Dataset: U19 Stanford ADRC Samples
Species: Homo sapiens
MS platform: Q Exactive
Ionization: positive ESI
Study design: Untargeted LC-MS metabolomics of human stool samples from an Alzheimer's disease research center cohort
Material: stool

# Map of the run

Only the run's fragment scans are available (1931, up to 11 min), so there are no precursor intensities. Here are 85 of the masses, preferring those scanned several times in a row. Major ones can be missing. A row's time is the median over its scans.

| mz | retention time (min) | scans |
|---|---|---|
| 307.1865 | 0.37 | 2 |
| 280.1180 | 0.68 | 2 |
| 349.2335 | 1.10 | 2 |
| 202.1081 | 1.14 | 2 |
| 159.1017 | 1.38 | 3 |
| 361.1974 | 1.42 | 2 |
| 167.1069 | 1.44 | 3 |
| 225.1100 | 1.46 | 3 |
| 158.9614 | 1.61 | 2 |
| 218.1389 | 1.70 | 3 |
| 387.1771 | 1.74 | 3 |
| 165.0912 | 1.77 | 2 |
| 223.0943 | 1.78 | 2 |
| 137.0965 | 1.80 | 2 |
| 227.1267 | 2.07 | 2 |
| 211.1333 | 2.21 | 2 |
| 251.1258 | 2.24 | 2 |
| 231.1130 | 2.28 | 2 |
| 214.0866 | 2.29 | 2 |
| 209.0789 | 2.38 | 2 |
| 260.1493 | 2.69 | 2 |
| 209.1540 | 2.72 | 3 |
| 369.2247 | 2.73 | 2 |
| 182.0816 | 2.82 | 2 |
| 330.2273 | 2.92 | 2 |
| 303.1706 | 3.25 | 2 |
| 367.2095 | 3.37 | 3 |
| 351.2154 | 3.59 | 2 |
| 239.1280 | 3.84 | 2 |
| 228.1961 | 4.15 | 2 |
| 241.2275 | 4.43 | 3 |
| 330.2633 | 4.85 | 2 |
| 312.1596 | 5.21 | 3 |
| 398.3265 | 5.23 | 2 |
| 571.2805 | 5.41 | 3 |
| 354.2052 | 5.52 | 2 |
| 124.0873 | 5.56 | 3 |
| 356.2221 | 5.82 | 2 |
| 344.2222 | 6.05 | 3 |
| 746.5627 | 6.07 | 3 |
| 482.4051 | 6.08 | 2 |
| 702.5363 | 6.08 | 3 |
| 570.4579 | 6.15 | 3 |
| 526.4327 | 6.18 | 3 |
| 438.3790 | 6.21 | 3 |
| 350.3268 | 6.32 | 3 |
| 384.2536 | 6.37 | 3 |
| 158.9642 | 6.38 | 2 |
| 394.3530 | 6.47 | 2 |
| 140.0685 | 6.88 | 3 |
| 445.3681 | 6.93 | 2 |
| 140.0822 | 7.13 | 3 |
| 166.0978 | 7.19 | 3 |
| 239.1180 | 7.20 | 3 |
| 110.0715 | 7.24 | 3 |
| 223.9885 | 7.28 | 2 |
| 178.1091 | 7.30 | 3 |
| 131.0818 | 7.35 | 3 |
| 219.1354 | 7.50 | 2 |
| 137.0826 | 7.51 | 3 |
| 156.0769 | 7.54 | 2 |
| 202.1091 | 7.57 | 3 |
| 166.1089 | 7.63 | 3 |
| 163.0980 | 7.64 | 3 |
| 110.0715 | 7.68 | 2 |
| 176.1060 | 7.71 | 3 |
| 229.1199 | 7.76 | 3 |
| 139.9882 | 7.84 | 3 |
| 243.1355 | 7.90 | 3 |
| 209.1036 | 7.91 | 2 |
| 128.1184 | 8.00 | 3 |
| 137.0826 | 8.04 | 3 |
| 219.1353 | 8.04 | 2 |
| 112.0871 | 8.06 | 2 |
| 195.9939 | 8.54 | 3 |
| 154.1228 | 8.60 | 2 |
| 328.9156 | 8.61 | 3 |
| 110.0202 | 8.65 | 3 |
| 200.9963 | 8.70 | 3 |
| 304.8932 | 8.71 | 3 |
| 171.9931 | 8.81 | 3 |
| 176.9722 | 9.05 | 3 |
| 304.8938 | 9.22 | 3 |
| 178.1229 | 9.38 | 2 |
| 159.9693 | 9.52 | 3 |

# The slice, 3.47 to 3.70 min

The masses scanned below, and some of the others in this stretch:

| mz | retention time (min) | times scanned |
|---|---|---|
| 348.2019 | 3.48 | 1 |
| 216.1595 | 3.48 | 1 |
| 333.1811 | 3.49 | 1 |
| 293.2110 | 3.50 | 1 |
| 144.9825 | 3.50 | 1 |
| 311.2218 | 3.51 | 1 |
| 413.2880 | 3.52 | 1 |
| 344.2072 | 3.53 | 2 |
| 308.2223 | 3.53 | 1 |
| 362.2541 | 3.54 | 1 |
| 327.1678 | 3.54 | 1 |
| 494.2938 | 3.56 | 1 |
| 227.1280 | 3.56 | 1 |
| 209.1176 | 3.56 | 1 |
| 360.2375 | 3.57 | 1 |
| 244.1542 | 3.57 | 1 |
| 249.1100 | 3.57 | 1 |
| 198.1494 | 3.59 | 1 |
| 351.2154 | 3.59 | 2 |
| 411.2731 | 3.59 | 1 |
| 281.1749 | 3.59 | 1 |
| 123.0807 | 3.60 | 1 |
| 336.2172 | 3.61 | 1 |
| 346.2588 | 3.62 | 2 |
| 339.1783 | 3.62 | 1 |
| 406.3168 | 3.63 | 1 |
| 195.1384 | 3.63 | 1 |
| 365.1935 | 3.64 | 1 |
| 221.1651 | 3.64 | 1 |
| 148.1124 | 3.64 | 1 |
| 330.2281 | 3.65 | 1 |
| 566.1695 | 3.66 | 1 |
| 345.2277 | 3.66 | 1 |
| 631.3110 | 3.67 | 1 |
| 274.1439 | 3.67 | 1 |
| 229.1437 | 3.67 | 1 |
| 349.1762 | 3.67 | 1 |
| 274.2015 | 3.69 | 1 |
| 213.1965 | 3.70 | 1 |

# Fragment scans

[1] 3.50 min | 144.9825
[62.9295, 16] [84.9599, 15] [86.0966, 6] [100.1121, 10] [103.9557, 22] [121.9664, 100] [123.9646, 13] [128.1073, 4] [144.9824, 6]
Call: Reads as inorganic or metal-containing ion.

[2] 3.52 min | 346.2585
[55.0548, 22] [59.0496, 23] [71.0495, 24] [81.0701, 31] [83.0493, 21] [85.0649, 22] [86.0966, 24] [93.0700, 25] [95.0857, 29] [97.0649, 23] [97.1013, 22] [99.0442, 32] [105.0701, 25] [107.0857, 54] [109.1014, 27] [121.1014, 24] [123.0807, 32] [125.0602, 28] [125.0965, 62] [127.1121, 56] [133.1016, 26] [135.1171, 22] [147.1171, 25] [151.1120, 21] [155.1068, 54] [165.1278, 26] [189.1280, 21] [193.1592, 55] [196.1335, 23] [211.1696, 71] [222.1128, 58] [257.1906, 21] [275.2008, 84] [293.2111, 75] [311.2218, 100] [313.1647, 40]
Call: Ion formula probably C18H36NO5+.
Peak formulas, by exact mass:
  311.2218 = C18H31O4+ (loss of H2O + NH3)
  293.2111 = C18H29O3+ (loss of 2 H2O + NH3)
  275.2008 = C18H27O2+
  257.1906 = C18H25O+
  211.1696 = C13H23O2+
  189.1280 = C13H17O+
  165.1278 = C11H17O+
  155.1068 = C9H15O2+
  151.1120 = C10H15O+
  147.1171 = C11H15+
  135.1171 = C10H15+
  133.1016 = C10H13+
  127.1121 = C8H15O+
  125.0965 = C8H13O+
  125.0602 = C7H9O2+
  123.0807 = C8H11O+
  121.1014 = C9H13+
  109.1014 = C8H13+
  107.0857 = C8H11+
  105.0701 = C8H9+
  99.0442 = C5H7O2+
  97.1013 = C7H13+
  97.0649 = C6H9O+
  95.0857 = C7H11+
  93.0700 = C7H9+
  86.0966 = C5H12N+
  85.0649 = C5H9O+
  83.0493 = C5H7O+
  81.0701 = C6H9+
  71.0495 = C4H7O+
  59.0496 = C3H7O+
  55.0548 = C4H7+

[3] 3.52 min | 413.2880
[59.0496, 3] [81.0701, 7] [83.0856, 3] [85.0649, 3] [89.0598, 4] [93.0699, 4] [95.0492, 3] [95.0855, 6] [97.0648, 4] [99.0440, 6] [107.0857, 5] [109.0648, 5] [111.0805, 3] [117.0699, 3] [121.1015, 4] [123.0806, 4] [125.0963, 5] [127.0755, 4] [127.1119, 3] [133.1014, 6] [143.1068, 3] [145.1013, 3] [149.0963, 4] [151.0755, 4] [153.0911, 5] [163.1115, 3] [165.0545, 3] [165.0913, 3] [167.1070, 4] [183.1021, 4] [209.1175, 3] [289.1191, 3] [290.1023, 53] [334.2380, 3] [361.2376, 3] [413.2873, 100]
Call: Fragments with one fitting formula: 149.0963 C10H13O+, 145.1013 C11H13+, 143.1068 C8H15O2+, 133.1014 C10H13+, 127.1119 C8H15O+, 127.0755 C7H11O2+, 125.0963 C8H13O+, 123.0806 C8H11O+, 121.1015 C9H13+, 109.0648 C7H9O+, 107.0857 C8H11+, 99.0440 C5H7O2+, 97.0648 C6H9O+, 95.0855 C7H11+, 95.0492 C6H7O+, 93.0699 C7H9+, 89.0598 C4H9O2+, 85.0649 C5H9O+, 83.0856 C6H11+, 81.0701 C6H9+, 59.0496 C3H7O+. No confident formula. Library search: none.

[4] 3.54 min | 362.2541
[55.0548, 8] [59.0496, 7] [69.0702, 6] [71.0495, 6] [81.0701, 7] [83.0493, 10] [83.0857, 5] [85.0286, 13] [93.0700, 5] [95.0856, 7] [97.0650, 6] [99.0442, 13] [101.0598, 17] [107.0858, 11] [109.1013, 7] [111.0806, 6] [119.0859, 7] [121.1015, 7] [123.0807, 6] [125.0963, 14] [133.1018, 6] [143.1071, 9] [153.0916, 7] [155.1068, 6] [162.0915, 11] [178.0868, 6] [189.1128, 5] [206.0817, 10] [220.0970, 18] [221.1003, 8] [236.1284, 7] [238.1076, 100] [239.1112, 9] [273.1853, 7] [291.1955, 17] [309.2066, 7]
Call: C18H36NO6+; most likely C18H32O6 as [M+NH4]+. No structure assigned. Much of the strong signal is not assigned to this ion.

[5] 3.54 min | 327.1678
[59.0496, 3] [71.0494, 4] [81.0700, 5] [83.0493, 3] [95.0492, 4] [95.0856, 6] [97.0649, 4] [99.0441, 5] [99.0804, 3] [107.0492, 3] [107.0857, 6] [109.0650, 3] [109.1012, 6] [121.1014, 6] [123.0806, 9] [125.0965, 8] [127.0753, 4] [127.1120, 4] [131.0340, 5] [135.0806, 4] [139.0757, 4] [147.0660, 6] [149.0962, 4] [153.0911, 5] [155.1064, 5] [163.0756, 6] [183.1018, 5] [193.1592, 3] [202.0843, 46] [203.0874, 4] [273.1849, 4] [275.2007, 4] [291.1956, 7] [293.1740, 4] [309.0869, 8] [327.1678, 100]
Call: Fragments with one fitting formula: 149.0962 C10H13O+, 135.0806 C9H11O+, 127.1120 C8H15O+, 127.0753 C7H11O2+, 125.0965 C8H13O+, 123.0806 C8H11O+, 121.1014 C9H13+, 109.1012 C8H13+, 109.0650 C7H9O+, 107.0857 C8H11+, 107.0492 C7H7O+, 99.0804 C6H11O+, 99.0441 C5H7O2+, 97.0649 C6H9O+, 95.0856 C7H11+, 95.0492 C6H7O+, 83.0493 C5H7O+, 81.0700 C6H9+, 71.0494 C4H7O+, 59.0496 C3H7O+. No confident formula. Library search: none.

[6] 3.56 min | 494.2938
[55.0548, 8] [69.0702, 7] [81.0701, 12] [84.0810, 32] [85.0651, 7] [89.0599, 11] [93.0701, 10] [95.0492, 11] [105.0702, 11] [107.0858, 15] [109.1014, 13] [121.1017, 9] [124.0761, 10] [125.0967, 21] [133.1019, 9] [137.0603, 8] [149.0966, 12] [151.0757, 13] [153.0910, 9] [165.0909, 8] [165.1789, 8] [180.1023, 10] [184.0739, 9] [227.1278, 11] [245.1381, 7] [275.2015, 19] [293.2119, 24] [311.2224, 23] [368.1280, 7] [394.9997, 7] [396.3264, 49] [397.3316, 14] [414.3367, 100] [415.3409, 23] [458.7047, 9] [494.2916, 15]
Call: Ion formula probably C27H44NO5S+.
Peak formulas, by exact mass:
  494.2916 = precursor
  414.3367 = C27H44NO2+ (loss of SO3)
  396.3264 = C27H42NO+ (loss of H2O4S)
  311.2224 = C18H31O4+
  293.2119 = C18H29O3+
  275.2015 = C18H27O2+
  245.1381 = C12H21O5+
  227.1278 = C12H19O4+
  180.1023 = C10H14NO2+
  165.0909 = C10H13O2+
  153.0910 = C9H13O2+
  151.0757 = C9H11O2+
  149.0966 = C10H13O+
  137.0603 = C8H9O2+
  133.1019 = C10H13+
  125.0967 = C8H13O+
  124.0761 = C7H10NO+
  121.1017 = C9H13+
  109.1014 = C8H13+
  107.0858 = C8H11+
  105.0702 = C8H9+
  95.0492 = C6H7O+
  93.0701 = C7H9+
  85.0651 = C5H9O+
  84.0810 = C5H10N+
  81.0701 = C6H9+
  69.0702 = C5H9+
  55.0548 = C4H7+

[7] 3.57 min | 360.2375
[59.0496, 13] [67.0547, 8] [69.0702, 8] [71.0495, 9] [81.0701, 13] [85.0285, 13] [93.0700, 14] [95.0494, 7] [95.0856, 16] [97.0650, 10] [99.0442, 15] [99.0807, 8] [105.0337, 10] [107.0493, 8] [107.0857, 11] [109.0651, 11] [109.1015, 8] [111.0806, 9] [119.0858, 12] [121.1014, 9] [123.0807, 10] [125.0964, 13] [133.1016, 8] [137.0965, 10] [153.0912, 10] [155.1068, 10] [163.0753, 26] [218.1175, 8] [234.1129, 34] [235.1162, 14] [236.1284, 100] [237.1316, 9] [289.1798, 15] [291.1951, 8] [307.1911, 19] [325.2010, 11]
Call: C18H34NO6+; most likely C18H30O6 as [M+NH4]+. No structure assigned.
Peak formulas, by exact mass:
  325.2010 = C18H29O5+ (loss of H2O + NH3)
  307.1911 = C18H27O4+ (loss of 2 H2O + NH3)
  289.1798 = C18H25O3+
  163.0753 = C10H11O2+
  155.1068 = C9H15O2+
  153.0912 = C9H13O2+
  137.0965 = C9H13O+
  133.1016 = C10H13+
  125.0964 = C8H13O+
  123.0807 = C8H11O+
  121.1014 = C9H13+
  119.0858 = C9H11+
  111.0806 = C7H11O+
  109.1015 = C8H13+
  109.0651 = C7H9O+
  107.0857 = C8H11+
  107.0493 = C7H7O+
  105.0337 = C7H5O+
  99.0807 = C6H11O+
  99.0442 = C5H7O2+
  97.0650 = C6H9O+
  95.0856 = C7H11+
  95.0494 = C6H7O+
  93.0700 = C7H9+
  85.0285 = C4H5O2+
  81.0701 = C6H9+
  71.0495 = C4H7O+
  69.0702 = C5H9+
  67.0547 = C5H7+
  59.0496 = C3H7O+

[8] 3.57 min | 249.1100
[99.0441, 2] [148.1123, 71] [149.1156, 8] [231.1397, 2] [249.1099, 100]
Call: Ion formula probably C12H18NaO4+. This scan alone may not settle the call.

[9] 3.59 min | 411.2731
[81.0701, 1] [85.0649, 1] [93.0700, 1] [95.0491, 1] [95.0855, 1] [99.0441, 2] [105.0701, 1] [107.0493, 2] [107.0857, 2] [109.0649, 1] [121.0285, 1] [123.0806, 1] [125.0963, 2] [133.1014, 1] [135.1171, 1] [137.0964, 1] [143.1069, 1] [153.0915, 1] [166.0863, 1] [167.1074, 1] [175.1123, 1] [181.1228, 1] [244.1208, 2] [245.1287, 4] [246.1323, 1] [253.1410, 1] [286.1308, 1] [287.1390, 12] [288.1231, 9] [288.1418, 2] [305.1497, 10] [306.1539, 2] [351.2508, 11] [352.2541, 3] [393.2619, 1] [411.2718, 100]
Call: Ion formula probably C21H40NaO6+. This scan alone may not settle the call.

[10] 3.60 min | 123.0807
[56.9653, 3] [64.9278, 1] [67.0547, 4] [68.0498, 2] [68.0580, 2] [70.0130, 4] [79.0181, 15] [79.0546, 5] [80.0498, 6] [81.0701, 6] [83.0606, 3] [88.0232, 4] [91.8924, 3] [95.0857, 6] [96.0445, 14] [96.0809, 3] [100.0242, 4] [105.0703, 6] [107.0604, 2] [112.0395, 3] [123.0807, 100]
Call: C8H11O+; most likely C8H10O as [M+H]+. No structure assigned.

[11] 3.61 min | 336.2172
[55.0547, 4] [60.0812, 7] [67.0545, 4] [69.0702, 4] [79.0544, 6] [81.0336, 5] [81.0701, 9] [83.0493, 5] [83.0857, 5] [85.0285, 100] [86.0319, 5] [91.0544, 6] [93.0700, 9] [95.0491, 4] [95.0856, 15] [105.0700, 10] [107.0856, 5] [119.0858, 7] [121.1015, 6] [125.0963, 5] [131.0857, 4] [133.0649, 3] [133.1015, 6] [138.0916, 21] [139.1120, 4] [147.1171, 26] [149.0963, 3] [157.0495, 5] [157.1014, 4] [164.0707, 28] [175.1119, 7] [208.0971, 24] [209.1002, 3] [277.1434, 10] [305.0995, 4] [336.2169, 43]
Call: The ion is C19H30NO4+. Class: Fatty Acyls. This scan alone may not settle the call.
Peak formulas, by exact mass:
  336.2169 = precursor
  277.1434 = C16H21O4+ (loss of C3H9N)
  208.0971 = C11H14NO3+
  175.1119 = C12H15O+
  164.0707 = C9H10NO2+
  157.0495 = C7H9O4+
  147.1171 = C11H15+
  138.0916 = C8H12NO+
  133.1015 = C10H13+
  125.0963 = C8H13O+
  121.1015 = C9H13+
  119.0858 = C9H11+
  107.0856 = C8H11+
  105.0700 = C8H9+
  95.0856 = C7H11+
  93.0700 = C7H9+
  91.0544 = C7H7+
  85.0285 = C4H5O2+
  83.0857 = C6H11+
  83.0493 = C5H7O+
  81.0701 = C6H9+
  81.0336 = C5H5O+
  79.0544 = C6H7+
  60.0812 = C3H10N+

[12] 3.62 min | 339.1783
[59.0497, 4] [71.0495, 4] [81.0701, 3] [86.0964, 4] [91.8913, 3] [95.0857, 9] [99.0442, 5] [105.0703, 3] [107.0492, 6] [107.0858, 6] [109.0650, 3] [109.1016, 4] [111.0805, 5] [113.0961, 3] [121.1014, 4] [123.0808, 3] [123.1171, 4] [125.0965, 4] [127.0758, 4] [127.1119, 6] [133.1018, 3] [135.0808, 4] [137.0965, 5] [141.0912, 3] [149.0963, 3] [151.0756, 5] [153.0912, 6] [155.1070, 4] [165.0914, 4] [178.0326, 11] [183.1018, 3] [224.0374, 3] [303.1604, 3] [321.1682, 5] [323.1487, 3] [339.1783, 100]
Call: Precursor loses H2O to 321.1682. Fragments with one fitting formula: 155.1070 C9H15O2+, 149.0963 C10H13O+, 141.0912 C8H13O2+, 137.0965 C9H13O+, 135.0808 C9H11O+, 133.1018 C10H13+, 127.1119 C8H15O+, 127.0758 C7H11O2+, 125.0965 C8H13O+, 123.1171 C9H15+, 123.0808 C8H11O+, 121.1014 C9H13+, 113.0961 C7H13O+, 111.0805 C7H11O+, 109.1016 C8H13+, 109.0650 C7H9O+, 107.0858 C8H11+, 107.0492 C7H7O+, 105.0703 C8H9+, 99.0442 C5H7O2+, 95.0857 C7H11+, 86.0964 C5H12N+, 81.0701 C6H9+, 71.0495 C4H7O+, 59.0497 C3H7O+. No confident formula. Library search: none.

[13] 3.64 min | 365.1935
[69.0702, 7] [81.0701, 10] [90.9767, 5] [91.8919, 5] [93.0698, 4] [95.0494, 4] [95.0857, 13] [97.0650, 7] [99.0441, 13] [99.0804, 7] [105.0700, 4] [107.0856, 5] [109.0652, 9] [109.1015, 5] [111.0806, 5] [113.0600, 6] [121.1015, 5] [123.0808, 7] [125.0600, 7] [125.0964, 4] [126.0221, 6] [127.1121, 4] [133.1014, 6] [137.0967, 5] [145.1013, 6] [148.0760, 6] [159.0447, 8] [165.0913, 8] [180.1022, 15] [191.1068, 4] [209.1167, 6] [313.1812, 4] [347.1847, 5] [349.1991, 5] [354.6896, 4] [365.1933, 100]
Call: Elutes with scan 7, and the two masses fit one molecule, C18H30O6, as [M+NH4]+ there and [M+Na]+ here. So this ion is probably C18H30NaO6+.
Peak formulas, by exact mass:
  365.1933 = precursor
  347.1847 = C18H28NaO5+ (loss of H2O)
  209.1167 = C12H17O3+
  191.1068 = C12H15O2+
  165.0913 = C10H13O2+
  159.0447 = C10H7O2+
  145.1013 = C11H13+
  137.0967 = C9H13O+
  133.1014 = C10H13+
  127.1121 = C8H15O+
  125.0964 = C8H13O+
  125.0600 = C7H9O2+
  123.0808 = C8H11O+
  121.1015 = C9H13+
  113.0600 = C6H9O2+
  111.0806 = C7H11O+
  109.1015 = C8H13+
  109.0652 = C7H9O+
  107.0856 = C8H11+
  105.0700 = C8H9+
  99.0804 = C6H11O+
  99.0441 = C5H7O2+
  97.0650 = C6H9O+
  95.0857 = C7H11+
  95.0494 = C6H7O+
  93.0698 = C7H9+
  81.0701 = C6H9+
  69.0702 = C5H9+

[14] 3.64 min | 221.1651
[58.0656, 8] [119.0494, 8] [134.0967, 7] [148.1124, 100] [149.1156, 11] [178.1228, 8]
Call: C13H21N2O+; most likely C13H20N2O as [M+H]+. No structure assigned.
Peak formulas, by exact mass:
  178.1228 = C11H16NO+ (loss of C2H5N)
  148.1124 = C10H14N+ (loss of C3H7NO)
  134.0967 = C9H12N+ (loss of C4H9NO)
  119.0494 = C8H7O+
  58.0656 = C3H8N+

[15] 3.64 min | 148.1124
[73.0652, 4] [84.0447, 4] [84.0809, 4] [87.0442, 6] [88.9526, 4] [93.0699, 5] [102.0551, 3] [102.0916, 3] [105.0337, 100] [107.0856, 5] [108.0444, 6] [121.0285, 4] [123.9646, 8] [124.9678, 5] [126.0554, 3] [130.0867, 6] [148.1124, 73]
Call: The ion is C10H14N+. May be an in-source fragment.

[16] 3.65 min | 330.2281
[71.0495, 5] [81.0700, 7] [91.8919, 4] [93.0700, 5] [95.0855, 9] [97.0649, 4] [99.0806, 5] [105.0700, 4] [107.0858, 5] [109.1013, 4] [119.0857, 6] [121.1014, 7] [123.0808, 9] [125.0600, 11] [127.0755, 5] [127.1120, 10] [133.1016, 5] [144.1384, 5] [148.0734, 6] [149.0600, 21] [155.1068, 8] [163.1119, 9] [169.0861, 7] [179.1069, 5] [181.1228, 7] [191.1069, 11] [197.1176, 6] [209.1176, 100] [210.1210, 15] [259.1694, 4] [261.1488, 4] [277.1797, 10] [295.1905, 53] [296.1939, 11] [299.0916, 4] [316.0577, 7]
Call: C17H32NO5+; most likely C17H28O5 as [M+NH4]+. No structure assigned.

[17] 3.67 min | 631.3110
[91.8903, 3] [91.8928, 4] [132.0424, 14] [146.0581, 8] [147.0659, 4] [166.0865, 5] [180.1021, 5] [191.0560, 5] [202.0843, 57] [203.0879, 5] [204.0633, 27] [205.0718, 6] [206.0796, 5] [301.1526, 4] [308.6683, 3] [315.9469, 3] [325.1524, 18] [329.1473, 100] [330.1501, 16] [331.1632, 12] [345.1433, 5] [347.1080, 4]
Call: Ion formula probably C33H44N4NaO7+.
Peak formulas, by exact mass:
  345.1433 = C16H22N2NaO5+
  331.1632 = C16H24N2NaO4+
  206.0796 = C9H13NNaO3+
  204.0633 = C9H11NNaO3+
  202.0843 = C10H13NNaO2+
  180.1021 = C10H14NO2+
  166.0865 = C9H12NO2+
  146.0581 = C7H9NNaO+
  132.0424 = C6H7NNaO+
Possible structures for C33H44N4O7 [M+Na]+ (probability):
  CCC1=C(C)C(Cc2[nH]c(Cc3[nH]c(CC4NC(=O)C(C)=C4CCO)c(C)c3CCC(=O)O)c(CCC(=O)O)c2C)NC1=O 0.25
  none of these 0.75

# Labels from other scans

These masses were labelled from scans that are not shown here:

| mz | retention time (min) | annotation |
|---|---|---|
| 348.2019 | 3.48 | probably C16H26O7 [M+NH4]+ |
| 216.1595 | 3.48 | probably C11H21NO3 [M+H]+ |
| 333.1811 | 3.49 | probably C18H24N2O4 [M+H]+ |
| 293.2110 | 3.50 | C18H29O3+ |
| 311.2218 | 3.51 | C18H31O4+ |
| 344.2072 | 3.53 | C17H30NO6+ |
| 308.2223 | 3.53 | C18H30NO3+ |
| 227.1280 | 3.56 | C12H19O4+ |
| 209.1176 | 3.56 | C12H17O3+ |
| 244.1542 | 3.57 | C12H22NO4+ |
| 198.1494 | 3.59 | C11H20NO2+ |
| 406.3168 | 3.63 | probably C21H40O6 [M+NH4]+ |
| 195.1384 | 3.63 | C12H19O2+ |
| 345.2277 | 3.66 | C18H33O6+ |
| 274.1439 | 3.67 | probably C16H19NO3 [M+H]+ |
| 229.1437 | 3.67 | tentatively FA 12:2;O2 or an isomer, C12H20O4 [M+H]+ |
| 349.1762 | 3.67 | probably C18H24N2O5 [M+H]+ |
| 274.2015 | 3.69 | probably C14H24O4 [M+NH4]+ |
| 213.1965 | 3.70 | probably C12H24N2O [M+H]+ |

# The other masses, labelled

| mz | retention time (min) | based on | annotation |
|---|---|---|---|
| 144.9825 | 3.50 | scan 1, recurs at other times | probably an inorganic or metal-containing ion (perhaps background, or a peak's tail) |
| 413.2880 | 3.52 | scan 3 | unknown |
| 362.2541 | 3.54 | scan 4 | probably C18H32O6 [M+NH4]+ (the spectrum may be mixed) |
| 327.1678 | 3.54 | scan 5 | unknown |
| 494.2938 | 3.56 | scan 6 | tentatively C27H44NO5S+ |
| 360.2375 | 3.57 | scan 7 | probably C18H30O6 [M+NH4]+ |
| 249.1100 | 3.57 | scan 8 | tentatively C12H18NaO4+ |
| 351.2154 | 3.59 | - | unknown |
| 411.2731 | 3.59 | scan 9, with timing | probably [M+Na]+ of the molecule that gives 406.3168 (C21H40O6) |
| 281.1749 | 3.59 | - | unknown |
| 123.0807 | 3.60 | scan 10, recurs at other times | probably C8H10O [M+H]+ (perhaps background, or a peak's tail) |
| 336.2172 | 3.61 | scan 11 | probably C19H30NO4+ |
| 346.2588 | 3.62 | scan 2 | tentatively C18H36NO5+ |
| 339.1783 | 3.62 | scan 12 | unknown |
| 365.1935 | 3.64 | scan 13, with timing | probably [M+Na]+ of the molecule that gives 360.2375 (C18H30O6) |
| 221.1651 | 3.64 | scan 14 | probably C13H20N2O [M+H]+ |
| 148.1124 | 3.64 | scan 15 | probably C10H14N+ |
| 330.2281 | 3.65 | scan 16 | probably C17H28O5 [M+NH4]+ |
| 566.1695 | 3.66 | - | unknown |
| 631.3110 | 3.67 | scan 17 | tentatively C33H44N4NaO7+ |

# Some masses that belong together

- At 3.57 min, 2 masses probably come from one molecule, C18H30O6: 360.2375 [M+NH4]+ and 365.1935 [M+Na]+.
- At 3.63 min, 2 masses probably come from one molecule, C21H40O6: 406.3168 [M+NH4]+ and 411.2731 [M+Na]+.